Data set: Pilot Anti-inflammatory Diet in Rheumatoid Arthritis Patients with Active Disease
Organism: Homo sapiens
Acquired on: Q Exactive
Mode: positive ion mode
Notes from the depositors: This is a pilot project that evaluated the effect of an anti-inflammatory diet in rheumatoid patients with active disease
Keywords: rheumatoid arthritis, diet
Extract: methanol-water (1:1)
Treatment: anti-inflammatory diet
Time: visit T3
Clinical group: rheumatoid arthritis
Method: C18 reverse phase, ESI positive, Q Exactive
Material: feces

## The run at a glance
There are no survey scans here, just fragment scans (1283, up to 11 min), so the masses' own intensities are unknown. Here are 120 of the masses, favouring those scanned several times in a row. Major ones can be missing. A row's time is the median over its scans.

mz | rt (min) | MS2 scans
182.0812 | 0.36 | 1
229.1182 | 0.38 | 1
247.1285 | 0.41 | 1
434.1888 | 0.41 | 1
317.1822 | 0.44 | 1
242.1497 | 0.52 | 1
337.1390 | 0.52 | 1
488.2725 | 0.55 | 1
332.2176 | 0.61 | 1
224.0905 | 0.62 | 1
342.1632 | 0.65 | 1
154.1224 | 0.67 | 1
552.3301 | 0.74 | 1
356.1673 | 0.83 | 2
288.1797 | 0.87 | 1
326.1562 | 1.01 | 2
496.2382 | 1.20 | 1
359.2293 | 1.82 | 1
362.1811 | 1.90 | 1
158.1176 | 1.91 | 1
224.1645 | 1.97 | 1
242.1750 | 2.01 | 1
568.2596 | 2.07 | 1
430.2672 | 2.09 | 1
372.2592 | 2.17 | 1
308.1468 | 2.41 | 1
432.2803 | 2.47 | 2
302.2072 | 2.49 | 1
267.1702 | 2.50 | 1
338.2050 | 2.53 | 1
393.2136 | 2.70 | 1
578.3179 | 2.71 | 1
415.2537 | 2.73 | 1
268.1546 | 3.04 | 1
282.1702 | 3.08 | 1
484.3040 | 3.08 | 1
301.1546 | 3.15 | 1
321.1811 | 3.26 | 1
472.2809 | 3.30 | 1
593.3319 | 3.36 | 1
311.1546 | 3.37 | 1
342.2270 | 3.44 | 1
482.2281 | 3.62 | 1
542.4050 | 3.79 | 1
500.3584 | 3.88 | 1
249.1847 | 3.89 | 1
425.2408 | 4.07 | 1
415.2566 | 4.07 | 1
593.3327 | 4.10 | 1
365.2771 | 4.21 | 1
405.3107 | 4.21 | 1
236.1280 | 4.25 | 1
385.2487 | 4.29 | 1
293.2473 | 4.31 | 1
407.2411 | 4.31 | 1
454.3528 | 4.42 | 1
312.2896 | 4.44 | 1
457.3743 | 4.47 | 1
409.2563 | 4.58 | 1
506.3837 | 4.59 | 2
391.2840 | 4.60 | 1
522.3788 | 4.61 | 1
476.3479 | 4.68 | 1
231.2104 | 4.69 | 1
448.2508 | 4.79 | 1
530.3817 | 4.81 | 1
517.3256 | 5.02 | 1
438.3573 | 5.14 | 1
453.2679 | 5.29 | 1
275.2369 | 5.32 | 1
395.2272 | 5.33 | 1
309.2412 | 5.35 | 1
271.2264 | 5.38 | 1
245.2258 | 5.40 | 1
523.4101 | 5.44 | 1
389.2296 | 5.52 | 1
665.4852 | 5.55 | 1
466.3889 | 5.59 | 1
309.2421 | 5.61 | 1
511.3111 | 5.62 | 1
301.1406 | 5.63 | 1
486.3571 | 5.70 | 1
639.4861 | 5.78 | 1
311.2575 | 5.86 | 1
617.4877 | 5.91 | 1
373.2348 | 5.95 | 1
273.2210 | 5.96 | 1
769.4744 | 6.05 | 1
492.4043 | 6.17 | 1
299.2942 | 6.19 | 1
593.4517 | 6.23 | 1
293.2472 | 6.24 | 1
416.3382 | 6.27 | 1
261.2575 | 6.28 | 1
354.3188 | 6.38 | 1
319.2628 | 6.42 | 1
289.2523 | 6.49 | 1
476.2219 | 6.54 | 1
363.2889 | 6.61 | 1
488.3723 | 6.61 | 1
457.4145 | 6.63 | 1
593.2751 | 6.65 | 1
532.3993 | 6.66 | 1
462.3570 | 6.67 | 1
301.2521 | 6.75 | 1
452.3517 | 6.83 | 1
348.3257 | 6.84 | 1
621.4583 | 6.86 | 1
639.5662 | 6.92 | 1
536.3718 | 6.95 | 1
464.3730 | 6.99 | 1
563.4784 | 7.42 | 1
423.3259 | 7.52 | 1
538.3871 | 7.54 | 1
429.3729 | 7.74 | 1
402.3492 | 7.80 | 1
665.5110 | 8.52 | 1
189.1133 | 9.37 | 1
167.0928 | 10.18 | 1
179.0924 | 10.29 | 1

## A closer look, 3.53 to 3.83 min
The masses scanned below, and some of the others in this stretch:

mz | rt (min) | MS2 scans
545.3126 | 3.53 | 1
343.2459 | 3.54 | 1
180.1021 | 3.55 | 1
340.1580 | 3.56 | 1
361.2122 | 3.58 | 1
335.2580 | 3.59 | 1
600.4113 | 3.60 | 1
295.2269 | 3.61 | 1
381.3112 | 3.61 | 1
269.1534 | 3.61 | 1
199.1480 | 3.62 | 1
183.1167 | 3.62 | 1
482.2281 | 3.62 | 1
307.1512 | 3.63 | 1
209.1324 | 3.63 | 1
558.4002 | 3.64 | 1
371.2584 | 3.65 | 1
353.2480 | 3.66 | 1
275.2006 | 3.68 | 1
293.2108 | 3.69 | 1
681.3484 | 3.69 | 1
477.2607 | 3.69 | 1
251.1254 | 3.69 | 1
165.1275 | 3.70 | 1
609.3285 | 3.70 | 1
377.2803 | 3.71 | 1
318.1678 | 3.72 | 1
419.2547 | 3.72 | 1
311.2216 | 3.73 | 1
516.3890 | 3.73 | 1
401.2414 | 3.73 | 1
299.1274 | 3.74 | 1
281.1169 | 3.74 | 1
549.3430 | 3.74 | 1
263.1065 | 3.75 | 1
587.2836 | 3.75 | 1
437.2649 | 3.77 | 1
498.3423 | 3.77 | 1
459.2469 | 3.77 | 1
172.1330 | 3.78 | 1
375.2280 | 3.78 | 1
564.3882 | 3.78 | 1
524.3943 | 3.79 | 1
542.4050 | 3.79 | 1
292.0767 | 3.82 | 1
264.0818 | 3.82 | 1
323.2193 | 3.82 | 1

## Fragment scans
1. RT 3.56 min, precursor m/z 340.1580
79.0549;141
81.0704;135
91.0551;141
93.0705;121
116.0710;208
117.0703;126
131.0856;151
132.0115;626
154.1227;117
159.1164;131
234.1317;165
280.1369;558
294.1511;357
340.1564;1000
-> Best ion formula, uncertain: C17H26NO4S+. Estimated probability 0.87. Likely class: Carboxylic acids and derivatives.
Annotated peaks:
  79.0549 C6H7+
  81.0704 C6H9+
  91.0551 C7H7+
  93.0705 C7H9+
  116.0710 C5H10NO2+
  117.0703 C9H9+
  131.0856 C10H11+
  132.0115 C4H6NO2S+
  154.1227 C9H16NO+
  159.1164 C12H15+
  234.1317 C14H20NS+
  280.1369 C15H22NO2S+ loss of C2H4O2
  340.1564 C17H26NO4S+ (precursor)

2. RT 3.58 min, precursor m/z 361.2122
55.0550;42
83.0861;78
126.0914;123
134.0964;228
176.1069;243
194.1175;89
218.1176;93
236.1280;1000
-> Formula candidates: C20H29N2O4+ 0.84. If right, neutral C20H28N2O4, [M+H]+. Under C20H29N2O4+: fragments: 236.1280 C13H18NO3+, 218.1176 C13H16NO2+, 194.1175 C11H16NO2+, 176.1069 C11H14NO+, 134.0964 C9H12N+, 126.0914 C7H12NO+, 83.0861 C6H11+, 55.0550 C4H7+. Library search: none.

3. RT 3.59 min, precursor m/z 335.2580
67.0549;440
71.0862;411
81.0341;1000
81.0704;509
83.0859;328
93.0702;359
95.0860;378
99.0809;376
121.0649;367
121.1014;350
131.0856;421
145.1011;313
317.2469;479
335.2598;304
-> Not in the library, but it fragments like 14-(hydroxymethyl)-5,9-dimethyltetracyclo[11.2.1.0,.0,]hexadecan-5-ol (CC1(O)CCCC2(C)C1CCC13CC(CO)C(CCC12)C3) offset by +42.0106 = +C2H2O. So [M+H]+ of C21H34O3. The link is tentative.
Annotated peaks:
  67.0549 C5H7+
  71.0862 C5H11+
  81.0341 C5H5O+
  81.0704 C6H9+
  83.0859 C6H11+
  93.0702 C7H9+
  95.0860 C7H11+
  99.0809 C6H11O+
  121.0649 C8H9O+
  121.1014 C9H13+
  131.0856 C10H11+
  145.1011 C11H13+
  335.2598 C21H35O3+ (precursor)

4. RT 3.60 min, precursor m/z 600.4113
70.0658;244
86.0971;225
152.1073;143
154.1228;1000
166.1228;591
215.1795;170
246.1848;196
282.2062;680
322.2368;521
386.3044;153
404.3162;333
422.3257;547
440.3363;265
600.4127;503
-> By mass alone: 166.1228 C10H16NO+, 154.1228 C9H16NO+, 152.1073 C9H14NO+, 86.0971 C5H12N+, 70.0658 C4H8N+. Commonly read as 86.0971 (leucine or isoleucine immonium), 70.0658 (proline immonium), though other structures fit. No formula scored well. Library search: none.

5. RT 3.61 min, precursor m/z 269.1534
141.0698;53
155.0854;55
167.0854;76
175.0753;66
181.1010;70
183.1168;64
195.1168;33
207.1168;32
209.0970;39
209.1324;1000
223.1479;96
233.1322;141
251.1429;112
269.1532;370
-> Ion formula C18H21O2+; adduct and structure open. Estimated probability 0.99.
Annotated peaks:
  141.0698 C11H9+
  155.0854 C12H11+
  167.0854 C13H11+
  175.0753 C11H11O2+ loss of C7H10
  181.1010 C14H13+ loss of C4H8O2
  183.1168 C14H15+ loss of C4H6O2
  209.1324 C16H17+ loss of C2H4O2
  223.1479 C17H19+ loss of CH2O2
  233.1322 C18H17+ loss of 2 H2O
  251.1429 C18H19O+ loss of H2O
  269.1532 C18H21O2+ (precursor)

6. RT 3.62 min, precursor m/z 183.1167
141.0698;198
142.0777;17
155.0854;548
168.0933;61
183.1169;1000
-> Ion formula C14H15+; adduct and structure open. Estimated probability 0.99.
Annotated peaks:
  141.0698 C11H9+ loss of C3H6
  155.0854 C12H11+ loss of C2H4
  168.0933 C13H12+•
  183.1169 C14H15+ (precursor)

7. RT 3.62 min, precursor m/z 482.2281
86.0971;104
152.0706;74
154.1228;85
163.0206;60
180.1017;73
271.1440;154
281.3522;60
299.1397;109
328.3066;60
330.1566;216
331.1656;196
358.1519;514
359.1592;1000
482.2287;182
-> Best ion formula, uncertain: C26H32N3O6+. This scan alone may not settle the call.

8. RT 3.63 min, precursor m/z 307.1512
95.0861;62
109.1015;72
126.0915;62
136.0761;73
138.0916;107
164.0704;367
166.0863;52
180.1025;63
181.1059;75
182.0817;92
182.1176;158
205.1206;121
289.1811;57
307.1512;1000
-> Best ion formula, uncertain: C15H24NaO5+. The call may need more than this one scan.

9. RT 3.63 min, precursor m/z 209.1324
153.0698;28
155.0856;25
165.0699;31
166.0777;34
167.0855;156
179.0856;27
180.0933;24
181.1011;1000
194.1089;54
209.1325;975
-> Ion formula C16H17+; adduct and structure open. Estimated probability 0.99.
Annotated peaks:
  167.0855 C13H11+ loss of C3H6
  181.1011 C14H13+ loss of C2H4
  209.1325 C16H17+ (precursor)

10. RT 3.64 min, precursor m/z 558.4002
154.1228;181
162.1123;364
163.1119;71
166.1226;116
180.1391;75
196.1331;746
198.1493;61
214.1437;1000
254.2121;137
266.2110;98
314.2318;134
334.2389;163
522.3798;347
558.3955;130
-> Mass differences fit 2 H2O to 522.3798. Formula candidates: C30H56NO8+ 0.73. Under C30H56NO8+: fragments: 522.3798 C30H52NO6+, 314.2318 C17H32NO4+, 266.2110 C16H28NO2+, 254.2121 C15H28NO2+, 214.1437 C11H20NO3+, 198.1493 C11H20NO2+, 196.1331 C11H18NO2+, 180.1391 C11H18NO+, 166.1226 C10H16NO+, 163.1119 C11H15O+, 162.1123 C7H16NO3+, 154.1228 C9H16NO+. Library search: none.

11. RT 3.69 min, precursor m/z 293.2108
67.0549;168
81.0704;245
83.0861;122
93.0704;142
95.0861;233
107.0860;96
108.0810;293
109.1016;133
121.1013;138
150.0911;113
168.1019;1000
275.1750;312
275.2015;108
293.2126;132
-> Ion formula C18H29O3+; adduct and structure open.

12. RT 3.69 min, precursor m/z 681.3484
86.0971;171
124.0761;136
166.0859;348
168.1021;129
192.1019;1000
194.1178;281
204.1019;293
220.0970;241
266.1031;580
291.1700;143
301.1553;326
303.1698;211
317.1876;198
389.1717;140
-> By mass alone: 124.0761 C7H10NO+, 86.0971 C5H12N+. Commonly read as 86.0971 (leucine or isoleucine immonium), though other structures fit. No formula scored well. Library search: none.

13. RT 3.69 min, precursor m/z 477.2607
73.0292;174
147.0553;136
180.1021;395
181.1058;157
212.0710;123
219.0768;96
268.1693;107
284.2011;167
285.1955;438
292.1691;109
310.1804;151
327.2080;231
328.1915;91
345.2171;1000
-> C25H37N2O7+; most likely C25H36N2O7 as [M+H]+. No structure assigned. Estimated probability 0.83.
Annotated peaks:
  73.0292 C3H5O2+
  147.0553 C8H7N2O+
  180.1021 C10H14NO2+
  212.0710 C13H10NO2+
  219.0768 C11H11N2O3+
  268.1693 C18H22NO+
  284.2011 C19H26NO+
  285.1955 C18H25N2O+
  310.1804 C20H24NO2+
  327.2080 C20H27N2O2+
  328.1915 C20H26NO3+
  345.2171 C20H29N2O3+

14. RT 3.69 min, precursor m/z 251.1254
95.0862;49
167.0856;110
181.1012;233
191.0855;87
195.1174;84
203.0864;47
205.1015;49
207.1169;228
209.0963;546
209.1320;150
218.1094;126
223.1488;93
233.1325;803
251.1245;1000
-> Best ion formula, uncertain: C12H20NaO4+. This scan alone may not settle the call.

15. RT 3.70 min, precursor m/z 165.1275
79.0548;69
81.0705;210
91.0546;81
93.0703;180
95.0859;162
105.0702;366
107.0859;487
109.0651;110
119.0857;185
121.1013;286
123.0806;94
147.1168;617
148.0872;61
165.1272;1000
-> Ion formula C11H17O+; adduct and structure open. Estimated probability 1.00. Likely class: Organooxygen compounds.
Annotated peaks:
  79.0548 C6H7+ loss of C5H10O
  81.0705 C6H9+ loss of C5H8O
  91.0546 C7H7+ loss of C4H10O
  93.0703 C7H9+ loss of C4H8O
  95.0859 C7H11+ loss of C4H6O
  105.0702 C8H9+ loss of C3H8O
  107.0859 C8H11+ loss of C3H6O
  109.0651 C7H9O+ loss of C4H8
  119.0857 C9H11+ loss of C2H6O
  121.1013 C9H13+ loss of C2H4O
  123.0806 C8H11O+ loss of C3H6
  147.1168 C11H15+ loss of H2O
  165.1272 C11H17O+ (precursor)

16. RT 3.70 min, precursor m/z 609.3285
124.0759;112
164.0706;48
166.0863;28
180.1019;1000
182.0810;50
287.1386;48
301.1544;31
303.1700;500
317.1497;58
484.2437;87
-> C33H45N4O7+; most likely C33H44N4O7 as [M+H]+. No structure assigned. Estimated probability 0.86. Likely class: Tetrapyrroles and derivatives.
Annotated peaks:
  124.0759 C7H10NO+
  164.0706 C9H10NO2+
  180.1019 C10H14NO2+
  182.0810 C9H12NO3+
  287.1386 C16H19N2O3+
  303.1700 C17H23N2O3+
  317.1497 C17H21N2O4+
  484.2437 C26H34N3O6+

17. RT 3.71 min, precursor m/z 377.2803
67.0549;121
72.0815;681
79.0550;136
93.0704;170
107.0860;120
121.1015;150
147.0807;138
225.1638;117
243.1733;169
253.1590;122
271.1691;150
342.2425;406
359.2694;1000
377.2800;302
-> C22H37N2O3+; most likely C22H36N2O3 as [M+H]+. No structure assigned. Estimated probability 0.93.
Annotated peaks:
  67.0549 C5H7+
  72.0815 C4H10N+
  79.0550 C6H7+
  93.0704 C7H9+
  107.0860 C8H11+
  121.1015 C9H13+
  147.0807 C10H11O+
  342.2425 C22H32NO2+ loss of H2O + NH3
  359.2694 C22H35N2O2+ loss of H2O
  377.2800 C22H37N2O3+ (precursor)

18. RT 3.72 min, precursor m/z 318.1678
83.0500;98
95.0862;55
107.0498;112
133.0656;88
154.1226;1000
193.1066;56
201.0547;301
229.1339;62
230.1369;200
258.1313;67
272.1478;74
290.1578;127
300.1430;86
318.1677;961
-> By mass alone: 154.1226 C9H16NO+, 107.0498 C7H7O+, 95.0862 C7H11+. No formula scored well. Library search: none.

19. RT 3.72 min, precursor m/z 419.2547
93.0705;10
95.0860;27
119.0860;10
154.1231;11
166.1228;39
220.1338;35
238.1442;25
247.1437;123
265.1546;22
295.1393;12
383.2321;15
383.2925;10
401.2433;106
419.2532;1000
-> By mass alone: 166.1228 C10H16NO+, 154.1231 C9H16NO+, 119.0860 C9H11+, 95.0860 C7H11+, 93.0705 C7H9+. Formula candidates: C23H35N2O5+ 0.50. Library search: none.

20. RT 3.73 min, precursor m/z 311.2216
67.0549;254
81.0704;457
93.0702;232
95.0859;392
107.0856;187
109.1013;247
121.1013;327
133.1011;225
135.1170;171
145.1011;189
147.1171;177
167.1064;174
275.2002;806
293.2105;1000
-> Ion formula C18H31O4+; adduct and structure open. Estimated probability 1.00.
Annotated peaks:
  67.0549 C5H7+
  81.0704 C6H9+
  93.0702 C7H9+
  95.0859 C7H11+
  107.0856 C8H11+
  109.1013 C8H13+
  121.1013 C9H13+
  133.1011 C10H13+
  135.1170 C10H15+
  145.1011 C11H13+
  147.1171 C11H15+
  167.1064 C10H15O2+
  275.2002 C18H27O2+ loss of 2 H2O
  293.2105 C18H29O3+ loss of H2O

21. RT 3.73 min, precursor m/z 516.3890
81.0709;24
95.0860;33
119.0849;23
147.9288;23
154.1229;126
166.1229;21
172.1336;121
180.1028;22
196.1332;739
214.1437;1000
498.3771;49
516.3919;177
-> Best ion formula, uncertain: C28H54NO7+. Estimated probability 0.63.
Annotated peaks:
  154.1229 C9H16NO+
  172.1336 C9H18NO2+
  196.1332 C11H18NO2+
  214.1437 C11H20NO3+
  516.3919 C28H54NO7+ (precursor)

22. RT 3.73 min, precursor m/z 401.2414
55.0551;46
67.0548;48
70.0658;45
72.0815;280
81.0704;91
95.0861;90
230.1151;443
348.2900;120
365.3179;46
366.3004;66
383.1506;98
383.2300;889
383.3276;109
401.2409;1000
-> By mass alone: 95.0861 C7H11+, 81.0704 C6H9+, 72.0815 C4H10N+, 70.0658 C4H8N+, 67.0548 C5H7+. No formula scored well. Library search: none.

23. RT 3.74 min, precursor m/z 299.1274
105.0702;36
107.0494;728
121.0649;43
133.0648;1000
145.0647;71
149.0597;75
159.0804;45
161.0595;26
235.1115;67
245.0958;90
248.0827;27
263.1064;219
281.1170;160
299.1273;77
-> Neutral formula C18H18O4 ([M+H]+); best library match Enterolactone, SMILES O=C1OCC(Cc2cccc(O)c2)C1Cc1cccc(O)c1.
Annotated peaks:
  105.0702 C8H9+
  107.0494 C7H7O+ (piece *Cc1cccc(O)c1)
  121.0649 C8H9O+
  133.0648 C9H9O+
  145.0647 C10H9O+
  149.0597 C9H9O2+
  159.0804 C11H11O+
  161.0595 C10H9O2+
  235.1115 C17H15O+ loss of CH2O2 + H2O
  245.0958 C18H13O+ loss of 3 H2O
  263.1064 C18H15O2+ loss of 2 H2O
  281.1170 C18H17O3+ loss of H2O
  299.1273 C18H19O4+ (precursor)

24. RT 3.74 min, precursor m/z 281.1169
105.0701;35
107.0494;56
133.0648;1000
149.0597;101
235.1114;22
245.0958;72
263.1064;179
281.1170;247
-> Comes out with scan 23, and the two masses fit one molecule, C18H18O4, as [M+H]+ there and [M+H-H2O]+ here. So this ion is probably C18H17O3+.
Annotated peaks:
  107.0494 C7H7O+
  133.0648 C9H9O+
  149.0597 C9H9O2+
  245.0958 C18H13O+ loss of 2 H2O
  263.1064 C18H15O2+ loss of H2O
  281.1170 C18H17O3+ (precursor)

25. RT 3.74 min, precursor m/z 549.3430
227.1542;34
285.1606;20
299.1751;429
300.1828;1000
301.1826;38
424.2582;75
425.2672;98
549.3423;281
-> Ion formula C32H45N4O4+; adduct and structure open. This scan alone may not settle the call. Estimated probability 0.92.
Annotated peaks:
  299.1751 C18H23N2O2+
  300.1828 C18H24N2O2+•
  549.3423 C32H45N4O4+ (precursor)

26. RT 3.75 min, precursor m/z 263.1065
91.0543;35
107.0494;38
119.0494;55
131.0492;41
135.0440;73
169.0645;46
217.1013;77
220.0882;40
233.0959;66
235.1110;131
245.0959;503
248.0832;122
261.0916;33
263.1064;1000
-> Comes out with scan 23, and the two masses fit one molecule, C18H18O4, as [M+H]+ there and [M+H-2H2O]+ here. The ion is then C18H15O2+.
Annotated peaks:
  91.0543 C7H7+
  107.0494 C7H7O+
  119.0494 C8H7O+
  131.0492 C9H7O+
  135.0440 C8H7O2+
  169.0645 C12H9O+ loss of C6H6O
  217.1013 C17H13+ loss of CH2O2
  233.0959 C17H13O+ loss of CH2O
  245.0959 C18H13O+ loss of H2O
  248.0832 C17H12O2+•
  263.1064 C18H15O2+ (precursor)

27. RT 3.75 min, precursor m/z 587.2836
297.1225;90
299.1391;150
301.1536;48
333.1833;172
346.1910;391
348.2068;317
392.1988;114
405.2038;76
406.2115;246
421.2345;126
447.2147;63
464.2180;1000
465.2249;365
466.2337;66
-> C33H39N4O6+; most likely C33H38N4O6 as [M+H]+. No structure assigned. Estimated probability 0.97.
Possible structures for C33H38N4O6 [M+H]+ (probability):
  C=CC1=C(C)C(Cc2[nH]c(C=c3[nH]c(=CC4=NC(=O)C(C)C4=CC)c(C)c3CCC(=O)O)c(CCC(=O)O)c2C)NC1=O, p=46%
  something else, p=54%
Annotated peaks:
  299.1391 C17H19N2O3+
  333.1833 C21H23N3O+•
  346.1910 C22H24N3O+
  348.2068 C22H26N3O+
  405.2038 C21H29N2O6+
  406.2115 C21H30N2O6+•
  421.2345 C22H33N2O6+
  464.2180 C26H30N3O5+
  465.2249 C26H31N3O5+•
  466.2337 C26H32N3O5+

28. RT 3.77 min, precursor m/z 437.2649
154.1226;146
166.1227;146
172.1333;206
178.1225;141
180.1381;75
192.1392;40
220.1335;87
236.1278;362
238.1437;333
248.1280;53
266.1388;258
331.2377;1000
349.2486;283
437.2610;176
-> C23H37N2O6+; most likely C23H36N2O6 as [M+H]+. No structure assigned. Estimated probability 0.77.
Annotated peaks:
  154.1226 C9H16NO+
  166.1227 C10H16NO+
  172.1333 C9H18NO2+
  178.1225 C11H16NO+
  180.1381 C11H18NO+
  192.1392 C12H18NO+
  220.1335 C13H18NO2+
  236.1278 C13H18NO3+
  238.1437 C13H20NO3+
  248.1280 C14H18NO3+
  266.1388 C14H20NO4+
  331.2377 C20H31N2O2+
  349.2486 C20H33N2O3+ loss of C3H4O3
  437.2610 C23H37N2O6+ (precursor)

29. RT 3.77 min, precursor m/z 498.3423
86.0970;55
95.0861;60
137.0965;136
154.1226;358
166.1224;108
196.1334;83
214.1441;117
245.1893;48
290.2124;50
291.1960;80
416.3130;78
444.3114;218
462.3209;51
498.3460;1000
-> Mass differences fit 3 H2O to 444.3114. Formula candidates: C27H48NO7+ 0.81. Under C27H48NO7+: fragment formulas: 462.3209 C27H44NO5+, 444.3114 C27H42NO4+, 291.1960 C18H27O3+, 290.2124 C18H28NO2+, 214.1441 C11H20NO3+, 196.1334 C11H18NO2+, 166.1224 C10H16NO+, 154.1226 C9H16NO+, 137.0965 C9H13O+, 95.0861 C7H11+, 86.0970 C5H12N+. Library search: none.

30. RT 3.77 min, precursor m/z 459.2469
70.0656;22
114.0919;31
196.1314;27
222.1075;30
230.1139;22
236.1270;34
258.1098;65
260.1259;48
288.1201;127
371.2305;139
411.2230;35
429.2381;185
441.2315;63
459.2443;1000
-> Appears at about the same time as scan 28, and the two masses fit one molecule, C23H36N2O6, as [M+H]+ there and [M+Na]+ here. Going by this scan only: Mass differences fit CH2O to 429.2381. By mass alone: 114.0919 C6H12NO+, 70.0656 C4H8N+. No formula scored well. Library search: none.

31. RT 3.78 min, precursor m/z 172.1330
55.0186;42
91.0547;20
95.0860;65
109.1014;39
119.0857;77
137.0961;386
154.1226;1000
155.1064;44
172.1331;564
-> [M+H]+, C9H17NO2, NCC1(CC(=O)O)CCCCC1, gabapentin [level 2].
Annotated peaks:
  55.0186 C3H3O+
  91.0547 C7H7+
  95.0860 C7H11+ loss of C2H7NO2
  109.1014 C8H13+ loss of CH5NO2
  119.0857 C9H11+ loss of 2 H2O + NH3
  137.0961 C9H13O+ loss of H2O + NH3
  154.1226 C9H16NO+ loss of H2O
  155.1064 C9H15O2+ loss of NH3
  172.1331 C9H18NO2+ (precursor)

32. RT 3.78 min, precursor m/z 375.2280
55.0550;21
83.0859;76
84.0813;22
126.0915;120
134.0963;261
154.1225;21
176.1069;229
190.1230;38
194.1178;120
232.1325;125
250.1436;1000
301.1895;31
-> Best ion formula, uncertain: C21H31N2O4+. This scan alone may not settle the call. Estimated probability 0.83.
Annotated peaks:
  83.0859 C6H11+
  126.0915 C7H12NO+
  134.0963 C9H12N+
  176.1069 C11H14NO+
  194.1178 C11H16NO2+
  232.1325 C14H18NO2+
  250.1436 C14H20NO3+

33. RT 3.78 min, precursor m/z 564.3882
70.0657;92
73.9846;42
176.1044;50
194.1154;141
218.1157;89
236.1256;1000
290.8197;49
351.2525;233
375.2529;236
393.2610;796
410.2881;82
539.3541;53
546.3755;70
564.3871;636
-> Best ion formula, uncertain: C30H55NNaO7+. Another ion of the same compound would help confirm this. Estimated probability 0.90.
Annotated peaks:
  70.0657 C4H8N+
  176.1044 C9H15NNaO+
  194.1154 C9H17NNaO2+
  218.1157 C11H17NNaO2+
  236.1256 C11H19NNaO3+
  351.2525 C21H35O4+
  393.2610 C21H38NaO5+
  410.2881 C21H41NNaO5+
  546.3755 C30H53NNaO6+ loss of H2O
  564.3871 C30H55NNaO7+ (precursor)

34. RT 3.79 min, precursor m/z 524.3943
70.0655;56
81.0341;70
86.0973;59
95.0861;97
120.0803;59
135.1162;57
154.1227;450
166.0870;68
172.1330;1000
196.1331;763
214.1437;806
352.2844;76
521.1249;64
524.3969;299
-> Ion formula C30H54NO6+; adduct and structure open. Estimated probability 0.95.
Annotated peaks:
  70.0655 C4H8N+
  81.0341 C5H5O+
  86.0973 C5H12N+
  95.0861 C7H11+
  120.0803 C8H10N+
  135.1162 C10H15+
  154.1227 C9H16NO+
  166.0870 C9H12NO2+
  172.1330 C9H18NO2+
  196.1331 C11H18NO2+
  214.1437 C11H20NO3+
  352.2844 C21H38NO3+
  524.3969 C30H54NO6+ (precursor)

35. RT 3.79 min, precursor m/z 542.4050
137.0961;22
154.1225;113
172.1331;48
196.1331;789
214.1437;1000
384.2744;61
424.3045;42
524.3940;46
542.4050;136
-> Ion formula C30H56NO7+; adduct and structure open. Estimated probability 0.93.
Annotated peaks:
  154.1225 C9H16NO+
  172.1331 C9H18NO2+
  196.1331 C11H18NO2+
  214.1437 C11H20NO3+
  384.2744 C21H38NO5+
  524.3940 C30H54NO6+ loss of H2O
  542.4050 C30H56NO7+ (precursor)

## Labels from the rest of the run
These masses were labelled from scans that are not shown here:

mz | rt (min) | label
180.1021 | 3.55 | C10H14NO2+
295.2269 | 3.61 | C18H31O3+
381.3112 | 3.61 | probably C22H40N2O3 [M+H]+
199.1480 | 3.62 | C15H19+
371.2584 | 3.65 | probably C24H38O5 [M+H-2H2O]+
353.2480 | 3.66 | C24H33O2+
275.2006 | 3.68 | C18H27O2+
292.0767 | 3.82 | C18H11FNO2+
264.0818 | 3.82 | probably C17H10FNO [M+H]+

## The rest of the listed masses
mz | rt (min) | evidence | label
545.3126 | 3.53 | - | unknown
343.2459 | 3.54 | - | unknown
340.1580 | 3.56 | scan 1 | tentatively C17H26NO4S+
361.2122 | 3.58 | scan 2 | unknown
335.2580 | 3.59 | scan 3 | probably C21H34O3 [M+H]+
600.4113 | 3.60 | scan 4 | unknown
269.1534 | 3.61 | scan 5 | C18H21O2+
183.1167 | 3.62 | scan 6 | C14H15+
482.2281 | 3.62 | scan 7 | tentatively C26H32N3O6+
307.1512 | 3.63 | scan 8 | tentatively C15H24NaO5+
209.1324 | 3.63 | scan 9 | C16H17+
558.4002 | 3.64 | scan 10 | unknown
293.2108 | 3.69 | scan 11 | probably C18H29O3+
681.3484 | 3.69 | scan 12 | unknown
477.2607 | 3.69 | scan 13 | probably C25H36N2O7 [M+H]+
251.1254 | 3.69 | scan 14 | tentatively C12H20NaO4+
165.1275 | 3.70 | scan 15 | C11H17O+
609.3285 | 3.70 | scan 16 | probably C33H44N4O7 [M+H]+
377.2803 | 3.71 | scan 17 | probably C22H36N2O3 [M+H]+
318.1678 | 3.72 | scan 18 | unknown
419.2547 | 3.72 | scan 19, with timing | probably [M+H-H2O]+ of the molecule that gives 437.2649 (C23H36N2O6)
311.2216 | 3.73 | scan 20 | C18H31O4+
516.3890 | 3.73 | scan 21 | tentatively C28H54NO7+
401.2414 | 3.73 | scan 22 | unknown
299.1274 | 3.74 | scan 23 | putatively Enterolactone, C18H18O4 [M+H]+
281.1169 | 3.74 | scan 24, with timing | probably [M+H-H2O]+ of the molecule that gives 299.1274 (putatively Enterolactone)
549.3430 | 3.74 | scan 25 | probably C32H45N4O4+
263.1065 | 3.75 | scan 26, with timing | probably [M+H-2H2O]+ of the molecule that gives 299.1274 (putatively Enterolactone)
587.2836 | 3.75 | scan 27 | probably C33H38N4O6 [M+H]+
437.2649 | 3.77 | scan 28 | probably C23H36N2O6 [M+H]+
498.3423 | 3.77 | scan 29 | unknown
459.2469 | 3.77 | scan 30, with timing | probably [M+Na]+ of the molecule that gives 437.2649 (C23H36N2O6)
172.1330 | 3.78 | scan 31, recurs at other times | putatively gabapentin, C9H17NO2 [M+H]+ (perhaps background, or a peak's tail)
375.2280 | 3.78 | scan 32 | tentatively C21H31N2O4+
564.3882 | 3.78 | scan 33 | tentatively C30H55NNaO7+
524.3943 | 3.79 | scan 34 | C30H54NO6+
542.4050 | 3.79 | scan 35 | C30H56NO7+
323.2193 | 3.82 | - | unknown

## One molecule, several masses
- At 3.74 min, 3 masses probably come from one molecule, putatively Enterolactone (C18H18O4): 299.1274 [M+H]+, 281.1169 [M+H-H2O]+ and 263.1065 [M+H-2H2O]+.
- At 3.77 min, 3 masses probably come from one molecule, C23H36N2O6: 437.2649 [M+H]+, 459.2469 [M+Na]+ and 419.2547 [M+H-H2O]+.